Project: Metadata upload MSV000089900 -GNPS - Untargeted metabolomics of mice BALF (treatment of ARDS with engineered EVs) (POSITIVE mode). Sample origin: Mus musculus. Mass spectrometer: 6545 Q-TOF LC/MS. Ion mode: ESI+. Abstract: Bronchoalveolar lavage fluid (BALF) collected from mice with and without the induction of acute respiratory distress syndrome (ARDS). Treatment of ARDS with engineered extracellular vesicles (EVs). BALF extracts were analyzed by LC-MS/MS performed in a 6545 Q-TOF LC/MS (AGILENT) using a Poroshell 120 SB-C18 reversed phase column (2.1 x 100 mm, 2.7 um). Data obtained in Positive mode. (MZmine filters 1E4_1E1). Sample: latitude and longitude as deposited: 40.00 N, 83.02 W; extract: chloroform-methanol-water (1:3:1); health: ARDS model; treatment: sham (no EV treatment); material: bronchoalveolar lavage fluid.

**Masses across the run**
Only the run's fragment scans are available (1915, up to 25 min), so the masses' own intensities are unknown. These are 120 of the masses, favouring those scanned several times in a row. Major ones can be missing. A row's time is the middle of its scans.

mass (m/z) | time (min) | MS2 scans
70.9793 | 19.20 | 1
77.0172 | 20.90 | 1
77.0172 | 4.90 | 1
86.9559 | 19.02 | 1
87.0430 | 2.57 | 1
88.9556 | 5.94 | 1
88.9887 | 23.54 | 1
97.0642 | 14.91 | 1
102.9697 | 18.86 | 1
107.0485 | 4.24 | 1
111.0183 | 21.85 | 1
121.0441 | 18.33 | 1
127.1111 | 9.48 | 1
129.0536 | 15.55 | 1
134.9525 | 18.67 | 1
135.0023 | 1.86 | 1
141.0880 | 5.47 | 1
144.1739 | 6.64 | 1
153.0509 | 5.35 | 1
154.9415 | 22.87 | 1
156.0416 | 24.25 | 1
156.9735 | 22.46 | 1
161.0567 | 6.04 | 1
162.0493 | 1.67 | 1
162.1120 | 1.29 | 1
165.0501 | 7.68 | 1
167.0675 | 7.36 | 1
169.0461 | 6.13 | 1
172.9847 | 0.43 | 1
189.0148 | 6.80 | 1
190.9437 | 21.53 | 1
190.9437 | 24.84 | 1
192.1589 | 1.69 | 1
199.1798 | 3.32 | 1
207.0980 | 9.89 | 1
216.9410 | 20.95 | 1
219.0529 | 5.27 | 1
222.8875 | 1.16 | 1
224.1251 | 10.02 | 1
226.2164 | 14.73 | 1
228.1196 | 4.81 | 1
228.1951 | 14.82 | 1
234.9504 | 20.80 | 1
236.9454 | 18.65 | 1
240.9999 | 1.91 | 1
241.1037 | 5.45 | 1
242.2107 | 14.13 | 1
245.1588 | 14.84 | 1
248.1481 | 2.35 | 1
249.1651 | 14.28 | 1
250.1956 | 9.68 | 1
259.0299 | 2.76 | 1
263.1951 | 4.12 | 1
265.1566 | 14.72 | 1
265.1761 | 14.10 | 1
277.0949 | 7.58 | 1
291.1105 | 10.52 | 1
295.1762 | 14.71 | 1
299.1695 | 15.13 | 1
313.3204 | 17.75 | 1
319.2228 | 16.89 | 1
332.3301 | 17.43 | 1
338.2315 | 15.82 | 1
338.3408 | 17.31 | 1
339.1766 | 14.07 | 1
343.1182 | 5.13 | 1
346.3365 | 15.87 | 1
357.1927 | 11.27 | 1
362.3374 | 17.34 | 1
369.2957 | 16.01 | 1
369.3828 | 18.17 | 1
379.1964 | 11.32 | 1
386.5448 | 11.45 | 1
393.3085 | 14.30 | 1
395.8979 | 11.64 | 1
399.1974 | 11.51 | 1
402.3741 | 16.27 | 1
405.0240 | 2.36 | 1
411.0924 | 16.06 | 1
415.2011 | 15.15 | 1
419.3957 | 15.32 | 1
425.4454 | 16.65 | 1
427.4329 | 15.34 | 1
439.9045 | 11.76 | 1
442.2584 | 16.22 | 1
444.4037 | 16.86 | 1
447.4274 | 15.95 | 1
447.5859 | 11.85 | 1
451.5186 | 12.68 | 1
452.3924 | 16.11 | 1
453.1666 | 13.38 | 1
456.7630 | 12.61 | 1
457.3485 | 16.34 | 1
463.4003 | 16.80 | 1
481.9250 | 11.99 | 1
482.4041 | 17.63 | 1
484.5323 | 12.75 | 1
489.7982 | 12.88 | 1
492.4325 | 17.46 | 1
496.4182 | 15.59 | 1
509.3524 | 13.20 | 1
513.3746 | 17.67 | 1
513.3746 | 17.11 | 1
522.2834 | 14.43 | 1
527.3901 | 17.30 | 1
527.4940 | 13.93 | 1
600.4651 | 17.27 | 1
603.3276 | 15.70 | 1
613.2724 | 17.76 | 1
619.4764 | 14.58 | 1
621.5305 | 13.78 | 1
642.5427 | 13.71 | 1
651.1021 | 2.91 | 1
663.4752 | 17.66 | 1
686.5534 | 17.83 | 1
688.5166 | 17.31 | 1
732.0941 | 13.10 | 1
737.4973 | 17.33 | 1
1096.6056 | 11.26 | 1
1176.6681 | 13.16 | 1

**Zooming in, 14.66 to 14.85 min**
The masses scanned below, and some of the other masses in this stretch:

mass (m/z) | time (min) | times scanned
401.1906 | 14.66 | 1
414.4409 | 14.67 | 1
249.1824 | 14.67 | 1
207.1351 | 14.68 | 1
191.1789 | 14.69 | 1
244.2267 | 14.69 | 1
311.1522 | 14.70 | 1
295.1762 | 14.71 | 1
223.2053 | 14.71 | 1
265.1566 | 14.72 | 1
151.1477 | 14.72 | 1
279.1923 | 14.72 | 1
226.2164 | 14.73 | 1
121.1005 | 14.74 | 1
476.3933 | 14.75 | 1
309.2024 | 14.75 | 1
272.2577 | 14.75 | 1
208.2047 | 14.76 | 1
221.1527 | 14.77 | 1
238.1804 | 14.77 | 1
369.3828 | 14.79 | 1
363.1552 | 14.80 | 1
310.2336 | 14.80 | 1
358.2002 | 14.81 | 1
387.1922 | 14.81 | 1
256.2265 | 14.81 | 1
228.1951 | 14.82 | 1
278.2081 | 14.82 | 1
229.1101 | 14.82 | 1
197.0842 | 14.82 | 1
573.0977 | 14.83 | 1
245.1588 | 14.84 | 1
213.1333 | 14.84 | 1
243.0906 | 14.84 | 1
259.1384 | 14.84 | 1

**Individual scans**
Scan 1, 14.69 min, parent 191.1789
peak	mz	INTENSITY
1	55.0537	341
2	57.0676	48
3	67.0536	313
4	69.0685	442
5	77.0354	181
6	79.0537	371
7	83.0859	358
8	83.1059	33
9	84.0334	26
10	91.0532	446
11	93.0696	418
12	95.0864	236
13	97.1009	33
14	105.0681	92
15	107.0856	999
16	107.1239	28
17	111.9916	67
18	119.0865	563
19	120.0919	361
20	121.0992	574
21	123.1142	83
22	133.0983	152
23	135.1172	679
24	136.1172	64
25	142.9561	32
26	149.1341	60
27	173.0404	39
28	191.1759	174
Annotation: The ion is C14H23+. A better scan would help confirm this.
Assigned peaks: 135.1172: C10H15+ loss of C4H8; 120.0919: C9H12+•; 107.0856: C8H11+ loss of C6H12; 93.0696: C7H9+ loss of C7H14; 91.0532: C7H7+; 83.0859: C6H11+; 79.0537: C6H7+; 67.0536: C5H7+; 55.0537: C4H7+

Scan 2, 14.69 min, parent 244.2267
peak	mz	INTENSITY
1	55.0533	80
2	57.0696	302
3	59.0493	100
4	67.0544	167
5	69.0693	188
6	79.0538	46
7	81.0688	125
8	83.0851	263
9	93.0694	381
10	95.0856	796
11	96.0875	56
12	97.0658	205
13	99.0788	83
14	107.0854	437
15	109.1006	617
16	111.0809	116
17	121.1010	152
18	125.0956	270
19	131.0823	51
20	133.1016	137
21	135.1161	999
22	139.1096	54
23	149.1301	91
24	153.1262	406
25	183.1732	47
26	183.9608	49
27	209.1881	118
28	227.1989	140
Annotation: Ion C14H30NO2+, likely [M+NH4]+ of C14H26O2; structure open.
Assigned peaks: 227.1989: C14H27O2+ loss of NH3; 209.1881: C14H25O+ loss of H2O + NH3; 183.1732: C12H23O+ loss of C2H7NO; 133.1016: C10H13+; 125.0956: C8H13O+; 121.1010: C9H13+; 111.0809: C7H11O+; 109.1006: C8H13+; 107.0854: C8H11+; 95.0856: C7H11+; 93.0694: C7H9+; 83.0851: C6H11+; 81.0688: C6H9+; 79.0538: C6H7+; 69.0693: C5H9+; 67.0544: C5H7+; 59.0493: C3H7O+; 57.0696: C4H9+; 55.0533: C4H7+

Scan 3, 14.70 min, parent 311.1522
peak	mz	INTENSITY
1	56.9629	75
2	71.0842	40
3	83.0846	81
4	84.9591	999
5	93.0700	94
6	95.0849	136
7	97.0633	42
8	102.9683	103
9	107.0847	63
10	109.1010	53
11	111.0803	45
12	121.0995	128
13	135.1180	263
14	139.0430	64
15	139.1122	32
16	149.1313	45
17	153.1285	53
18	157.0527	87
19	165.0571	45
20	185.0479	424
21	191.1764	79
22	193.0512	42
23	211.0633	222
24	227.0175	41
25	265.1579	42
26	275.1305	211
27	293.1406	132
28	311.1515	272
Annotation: Neutral losses: H2O to 293.1406, 2 H2O to 275.1305. Formula: undetermined. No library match.

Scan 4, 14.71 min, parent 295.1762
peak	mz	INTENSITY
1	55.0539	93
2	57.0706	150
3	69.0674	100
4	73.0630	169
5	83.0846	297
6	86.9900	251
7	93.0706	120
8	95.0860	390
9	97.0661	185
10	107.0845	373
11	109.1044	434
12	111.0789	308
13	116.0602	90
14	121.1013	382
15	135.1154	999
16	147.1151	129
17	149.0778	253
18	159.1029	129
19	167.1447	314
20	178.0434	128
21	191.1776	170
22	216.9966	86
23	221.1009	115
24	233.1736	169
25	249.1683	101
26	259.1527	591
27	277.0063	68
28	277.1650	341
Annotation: Neutral losses: H2O to 277.1650. Formula: undetermined. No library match.

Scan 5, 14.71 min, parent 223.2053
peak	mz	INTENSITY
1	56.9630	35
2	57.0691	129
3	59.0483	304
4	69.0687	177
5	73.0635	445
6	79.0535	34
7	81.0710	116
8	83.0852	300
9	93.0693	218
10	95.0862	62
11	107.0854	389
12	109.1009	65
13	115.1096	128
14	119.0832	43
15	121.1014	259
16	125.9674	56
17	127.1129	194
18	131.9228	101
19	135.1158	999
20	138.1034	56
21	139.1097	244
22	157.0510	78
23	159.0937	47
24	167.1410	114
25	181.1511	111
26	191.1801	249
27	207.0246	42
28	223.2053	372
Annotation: Ion C15H27O+, likely [M+H]+ of C15H26O; structure open.
Assigned peaks: 223.2053: C15H27O+ precursor; 135.1158: C10H15+ loss of C5H12O; 121.1014: C9H13+; 109.1009: C8H13+; 107.0854: C8H11+; 93.0693: C7H9+; 83.0852: C6H11+; 73.0635: C4H9O+; 69.0687: C5H9+; 59.0483: C3H7O+; 57.0691: C4H9+

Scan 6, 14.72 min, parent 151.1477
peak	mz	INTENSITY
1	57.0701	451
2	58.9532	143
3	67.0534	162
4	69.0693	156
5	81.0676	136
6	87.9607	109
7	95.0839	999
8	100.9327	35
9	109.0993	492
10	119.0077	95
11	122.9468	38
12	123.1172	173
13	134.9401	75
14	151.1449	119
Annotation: The ion is C11H19+. A better scan would help confirm this. Much of the strong signal is not assigned to this ion.

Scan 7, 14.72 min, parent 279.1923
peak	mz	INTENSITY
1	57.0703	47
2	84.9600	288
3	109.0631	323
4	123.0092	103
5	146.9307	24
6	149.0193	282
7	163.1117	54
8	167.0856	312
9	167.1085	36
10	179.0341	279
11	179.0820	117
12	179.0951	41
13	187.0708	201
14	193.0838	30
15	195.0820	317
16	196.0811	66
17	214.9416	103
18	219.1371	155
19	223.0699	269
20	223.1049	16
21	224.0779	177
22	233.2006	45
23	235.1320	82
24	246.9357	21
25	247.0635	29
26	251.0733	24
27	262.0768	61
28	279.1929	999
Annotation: Formula: undetermined. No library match.

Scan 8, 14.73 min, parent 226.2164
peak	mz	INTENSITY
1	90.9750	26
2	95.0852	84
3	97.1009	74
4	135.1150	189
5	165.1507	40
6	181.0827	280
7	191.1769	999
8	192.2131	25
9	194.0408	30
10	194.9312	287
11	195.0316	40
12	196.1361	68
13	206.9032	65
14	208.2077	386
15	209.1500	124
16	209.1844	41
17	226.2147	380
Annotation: Ion formula probably C14H28NO+. A better scan would help confirm this.

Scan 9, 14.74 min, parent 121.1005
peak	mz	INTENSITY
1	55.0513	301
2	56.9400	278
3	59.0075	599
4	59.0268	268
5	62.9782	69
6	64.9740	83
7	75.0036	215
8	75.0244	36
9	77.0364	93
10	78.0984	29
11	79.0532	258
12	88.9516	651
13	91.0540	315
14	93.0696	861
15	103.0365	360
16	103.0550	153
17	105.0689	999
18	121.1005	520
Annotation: The ion is C9H13+.

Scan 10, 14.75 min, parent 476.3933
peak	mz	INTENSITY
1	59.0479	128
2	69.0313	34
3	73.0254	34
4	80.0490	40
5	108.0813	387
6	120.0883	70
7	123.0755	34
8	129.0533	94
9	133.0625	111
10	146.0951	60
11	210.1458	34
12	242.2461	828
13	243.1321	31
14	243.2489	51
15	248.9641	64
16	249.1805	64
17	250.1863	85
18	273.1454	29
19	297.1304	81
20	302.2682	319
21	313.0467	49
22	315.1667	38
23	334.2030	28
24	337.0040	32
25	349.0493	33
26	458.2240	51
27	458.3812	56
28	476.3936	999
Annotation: Ion formula probably C26H54NO6+.
Assigned peaks: 476.3936: C26H54NO6+ precursor; 458.3812: C26H52NO5+ loss of H2O; 302.2682: C17H36NO3+; 242.2461: C15H32NO+; 146.0951: C10H12N+; 129.0533: C6H9O3+; 108.0813: C7H10N+; 80.0490: C5H6N+; 59.0479: C3H7O+

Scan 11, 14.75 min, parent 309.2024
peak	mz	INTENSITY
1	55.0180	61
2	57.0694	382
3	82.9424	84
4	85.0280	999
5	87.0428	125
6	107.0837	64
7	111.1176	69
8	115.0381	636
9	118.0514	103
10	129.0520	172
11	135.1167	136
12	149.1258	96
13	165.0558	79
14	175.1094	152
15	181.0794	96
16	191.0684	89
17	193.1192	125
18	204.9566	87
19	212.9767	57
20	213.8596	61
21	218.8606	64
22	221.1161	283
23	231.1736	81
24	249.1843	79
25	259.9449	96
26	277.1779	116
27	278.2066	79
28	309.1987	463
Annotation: Ion formula probably C16H30NaO4+.
Assigned peaks: 309.1987: C16H30NaO4+ precursor; 249.1843: C16H25O2+; 231.1736: C16H23O+; 193.1192: C10H18NaO2+; 175.1094: C10H16NaO+; 135.1167: C10H15+; 129.0520: C4H10NaO3+; 115.0381: C5H7O3+; 87.0428: C4H7O2+; 85.0280: C4H5O2+; 57.0694: C4H9+; 55.0180: C3H3O+

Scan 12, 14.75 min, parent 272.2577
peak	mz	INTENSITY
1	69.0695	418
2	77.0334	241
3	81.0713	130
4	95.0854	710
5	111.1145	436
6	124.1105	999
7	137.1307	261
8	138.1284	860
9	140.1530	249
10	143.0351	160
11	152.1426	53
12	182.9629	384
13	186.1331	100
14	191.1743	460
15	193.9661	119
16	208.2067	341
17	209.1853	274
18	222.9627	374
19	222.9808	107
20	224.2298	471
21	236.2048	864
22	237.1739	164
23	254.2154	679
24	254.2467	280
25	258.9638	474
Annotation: The ion is C16H34NO2+. Much of the strong signal is not assigned to this ion.

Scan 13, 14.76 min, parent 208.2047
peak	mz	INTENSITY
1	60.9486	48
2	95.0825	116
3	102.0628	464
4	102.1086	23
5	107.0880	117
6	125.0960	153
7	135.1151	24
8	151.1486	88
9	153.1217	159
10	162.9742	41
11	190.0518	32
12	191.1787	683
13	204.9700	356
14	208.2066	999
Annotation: Neutral losses: NH3 to 191.1787. Formula: undetermined. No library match.

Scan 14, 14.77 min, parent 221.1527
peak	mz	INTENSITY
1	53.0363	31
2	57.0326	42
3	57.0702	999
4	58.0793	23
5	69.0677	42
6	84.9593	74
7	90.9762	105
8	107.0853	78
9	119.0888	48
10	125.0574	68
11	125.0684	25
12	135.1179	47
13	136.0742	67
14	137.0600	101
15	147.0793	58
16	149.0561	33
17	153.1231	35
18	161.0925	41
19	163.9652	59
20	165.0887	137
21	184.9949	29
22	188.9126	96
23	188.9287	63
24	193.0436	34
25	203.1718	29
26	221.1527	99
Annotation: [M+H]+ of C14H20O2; best candidate, uncertain: 2,6-Di-tert-butyl-1,4-benzoquinone, CC(C)(C)C1=CC(=O)C=C(C(C)(C)C)C1=O. A better scan would help confirm this.
Assigned peaks: 221.1527: C14H21O2+ precursor; 147.0793: C10H11O+ loss of C4H10O; 137.0600: C8H9O2+ loss of C6H12; 107.0853: C8H11+; 57.0702: C4H9+; 57.0326: C3H5O+
Ranked candidates for C14H20O2 [M+H]+: 2,6-Di-tert-butyl-1,4-benzoquinone, CC(C)(C)C1=CC(=O)C=C(C(C)(C)C)C1=O 0.57; CC(C)(C)C1=CC(=O)C(C(C)(C)C)=CC1=O 0.12; 3,5-Di-tert-butyl-o-benzoquinone, CC(C)(C)C1=CC(=O)C(=O)C(C(C)(C)C)=C1 0.05; something else 0.26

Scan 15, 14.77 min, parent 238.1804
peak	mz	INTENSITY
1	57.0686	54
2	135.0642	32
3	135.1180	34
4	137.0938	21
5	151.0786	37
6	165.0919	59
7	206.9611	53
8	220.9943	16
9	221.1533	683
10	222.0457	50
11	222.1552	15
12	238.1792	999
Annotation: Ion formula probably C14H24NO2+. A better scan would help confirm this.
Assigned peaks: 238.1792: C14H24NO2+ precursor; 221.1533: C14H21O2+ loss of NH3; 57.0686: C4H9+

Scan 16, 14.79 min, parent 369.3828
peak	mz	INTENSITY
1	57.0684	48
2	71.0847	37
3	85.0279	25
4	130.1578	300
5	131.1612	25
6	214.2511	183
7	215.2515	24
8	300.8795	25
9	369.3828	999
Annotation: [M+H]+ of C23H48N2O; a weak lead is 1-octyl-3-tetradecylurea, CCCCCCCCCCCCCCNC(=O)NCCCCCCCC or something close to it. Likely class: Organic carbonic acids and derivatives.
Assigned peaks: 369.3828: C23H49N2O+ precursor; 214.2511: C14H32N+; 130.1578: C8H20N+; 71.0847: C5H11+
Ranked candidates for C23H48N2O [M+H]+: 1-octyl-3-tetradecylurea, CCCCCCCCCCCCCCNC(=O)NCCCCCCCC 0.49; something else 0.51

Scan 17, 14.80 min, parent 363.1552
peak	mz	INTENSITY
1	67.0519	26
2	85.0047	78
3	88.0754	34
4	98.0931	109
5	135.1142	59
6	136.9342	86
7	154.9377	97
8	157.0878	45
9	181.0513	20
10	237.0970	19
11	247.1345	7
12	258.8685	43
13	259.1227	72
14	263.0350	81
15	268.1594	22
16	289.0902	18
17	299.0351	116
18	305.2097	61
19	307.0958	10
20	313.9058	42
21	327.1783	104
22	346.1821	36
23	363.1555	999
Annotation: The ion is C21H24NaO4+. Another ion of the same compound would help confirm this.

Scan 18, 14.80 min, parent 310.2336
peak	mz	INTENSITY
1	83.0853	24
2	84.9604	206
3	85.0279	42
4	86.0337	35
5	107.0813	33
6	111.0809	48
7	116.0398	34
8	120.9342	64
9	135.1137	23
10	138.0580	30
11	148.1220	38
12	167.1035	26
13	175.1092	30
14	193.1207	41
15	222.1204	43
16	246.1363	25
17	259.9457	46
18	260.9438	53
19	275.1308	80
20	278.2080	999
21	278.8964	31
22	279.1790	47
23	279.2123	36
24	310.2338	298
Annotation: [M+Na]+ of C16H33NO3; a weak lead is CCCCCCCCCCCCCNC(CO)C(=O)O or something close to it. Likely class: Carboxylic acids and derivatives. Another ion of the same compound would help confirm this.
Assigned peaks: 310.2338: C16H33NNaO3+ precursor; 278.2080: C15H29NNaO2+ loss of CH4O; 111.0809: C7H11O+; 85.0279: C4H5O2+

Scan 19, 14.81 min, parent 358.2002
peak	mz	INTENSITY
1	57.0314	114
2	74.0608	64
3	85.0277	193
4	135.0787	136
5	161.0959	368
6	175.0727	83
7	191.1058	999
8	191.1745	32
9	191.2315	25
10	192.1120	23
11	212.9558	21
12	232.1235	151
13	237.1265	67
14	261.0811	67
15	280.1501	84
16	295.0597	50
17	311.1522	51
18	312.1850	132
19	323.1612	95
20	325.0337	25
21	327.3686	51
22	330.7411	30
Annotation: The ion is C21H28NO4+. Likely class: Benzene and substituted derivatives.
Assigned peaks: 323.1612: C21H23O3+ loss of H2O + NH3; 237.1265: C17H17O+; 232.1235: C18H16+•; 191.1058: C12H15O2+; 161.0959: C11H13O+; 85.0277: C4H5O2+

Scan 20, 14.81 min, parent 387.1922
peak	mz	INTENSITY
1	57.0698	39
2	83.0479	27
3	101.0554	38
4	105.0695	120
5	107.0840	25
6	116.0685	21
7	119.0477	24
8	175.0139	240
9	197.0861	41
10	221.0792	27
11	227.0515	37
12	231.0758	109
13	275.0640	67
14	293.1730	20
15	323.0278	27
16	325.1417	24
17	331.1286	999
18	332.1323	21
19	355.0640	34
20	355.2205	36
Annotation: Neutral losses: C4H8 to 331.1286. Formula: undetermined. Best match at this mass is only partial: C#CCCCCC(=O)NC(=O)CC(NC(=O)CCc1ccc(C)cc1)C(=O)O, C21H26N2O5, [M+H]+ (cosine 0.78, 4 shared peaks).

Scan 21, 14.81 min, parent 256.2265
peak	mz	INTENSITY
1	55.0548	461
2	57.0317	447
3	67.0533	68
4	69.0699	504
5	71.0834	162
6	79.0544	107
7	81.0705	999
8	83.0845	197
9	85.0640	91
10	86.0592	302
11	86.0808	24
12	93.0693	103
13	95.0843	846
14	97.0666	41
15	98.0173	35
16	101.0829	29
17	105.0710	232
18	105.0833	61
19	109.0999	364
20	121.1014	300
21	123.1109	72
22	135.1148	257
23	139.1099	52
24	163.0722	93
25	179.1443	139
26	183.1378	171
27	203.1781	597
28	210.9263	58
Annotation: The ion is C15H30NO2+.
Assigned peaks: 203.1781: C15H23+ loss of 2 H2O + NH3; 183.1378: C11H19O2+ loss of C4H11N; 121.1014: C9H13+; 109.0999: C8H13+; 95.0843: C7H11+; 93.0693: C7H9+; 86.0592: C4H8NO+; 85.0640: C5H9O+; 83.0845: C6H11+; 79.0544: C6H7+; 69.0699: C5H9+; 67.0533: C5H7+; 55.0548: C4H7+

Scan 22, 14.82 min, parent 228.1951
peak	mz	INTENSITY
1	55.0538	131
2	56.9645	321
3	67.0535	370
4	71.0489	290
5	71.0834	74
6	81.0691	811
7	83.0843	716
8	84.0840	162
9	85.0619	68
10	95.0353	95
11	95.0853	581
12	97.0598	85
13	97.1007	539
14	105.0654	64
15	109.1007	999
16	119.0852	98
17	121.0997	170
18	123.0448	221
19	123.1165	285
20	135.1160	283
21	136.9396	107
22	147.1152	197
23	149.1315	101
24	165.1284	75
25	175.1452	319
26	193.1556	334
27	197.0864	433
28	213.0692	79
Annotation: The ion is C13H26NO2+. Likely class: Carboxylic acids and derivatives.
Assigned peaks: 149.1315: C11H17+; 147.1152: C11H15+; 135.1160: C10H15+; 123.1165: C9H15+; 119.0852: C9H11+; 109.1007: C8H13+; 97.1007: C7H13+; 95.0853: C7H11+; 83.0843: C6H11+; 81.0691: C6H9+; 71.0489: C4H7O+; 67.0535: C5H7+; 55.0538: C4H7+

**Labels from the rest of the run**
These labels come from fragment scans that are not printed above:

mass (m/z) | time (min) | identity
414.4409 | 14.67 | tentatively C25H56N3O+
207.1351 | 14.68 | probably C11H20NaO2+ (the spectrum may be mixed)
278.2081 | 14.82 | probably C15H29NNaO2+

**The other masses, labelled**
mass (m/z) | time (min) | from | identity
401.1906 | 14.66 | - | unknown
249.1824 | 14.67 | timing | probably [M+Na]+ of the molecule that gives 244.2267 (C14H26O2)
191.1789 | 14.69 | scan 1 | probably C14H23+
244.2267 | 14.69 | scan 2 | probably C14H26O2 [M+NH4]+
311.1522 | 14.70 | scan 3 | unknown
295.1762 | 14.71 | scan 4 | unknown
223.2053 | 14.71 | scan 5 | probably C15H26O [M+H]+
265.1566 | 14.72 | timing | probably [M+K]+ of the molecule that gives 244.2267 (C14H26O2)
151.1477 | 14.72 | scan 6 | probably C11H19+ (the spectrum may be mixed)
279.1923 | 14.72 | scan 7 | unknown
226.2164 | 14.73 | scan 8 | tentatively C14H28NO+
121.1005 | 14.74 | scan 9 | probably C9H13+
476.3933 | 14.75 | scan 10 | tentatively C26H54NO6+
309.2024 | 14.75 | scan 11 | tentatively C16H30NaO4+
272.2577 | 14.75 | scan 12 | probably C16H34NO2+ (the spectrum may be mixed)
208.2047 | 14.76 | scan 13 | unknown
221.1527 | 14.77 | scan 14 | tentatively 2,6-Di-tert-butyl-1,4-benzoquinone, C14H20O2 [M+H]+, usually a lab contaminant
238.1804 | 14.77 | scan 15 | tentatively C14H24NO2+
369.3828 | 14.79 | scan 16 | tentatively 1-octyl-3-tetradecylurea or an isomer, C23H48N2O [M+H]+, usually a lab contaminant
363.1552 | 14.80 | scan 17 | probably C21H24NaO4+
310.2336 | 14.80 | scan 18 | tentatively CCCCCCCCCCCCCNC(CO)C(=O)O or an isomer, C16H33NO3 [M+Na]+
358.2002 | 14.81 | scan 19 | C21H28NO4+
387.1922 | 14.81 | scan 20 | unknown
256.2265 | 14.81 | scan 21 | C15H30NO2+
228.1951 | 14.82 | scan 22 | C13H26NO2+
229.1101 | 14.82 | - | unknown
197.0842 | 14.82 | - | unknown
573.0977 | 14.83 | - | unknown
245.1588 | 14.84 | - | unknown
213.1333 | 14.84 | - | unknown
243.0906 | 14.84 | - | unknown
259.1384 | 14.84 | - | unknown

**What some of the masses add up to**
- At 14.69 min, 3 masses probably come from one molecule, C14H26O2: 244.2267 [M+NH4]+, 249.1824 [M+Na]+ and 265.1566 [M+K]+.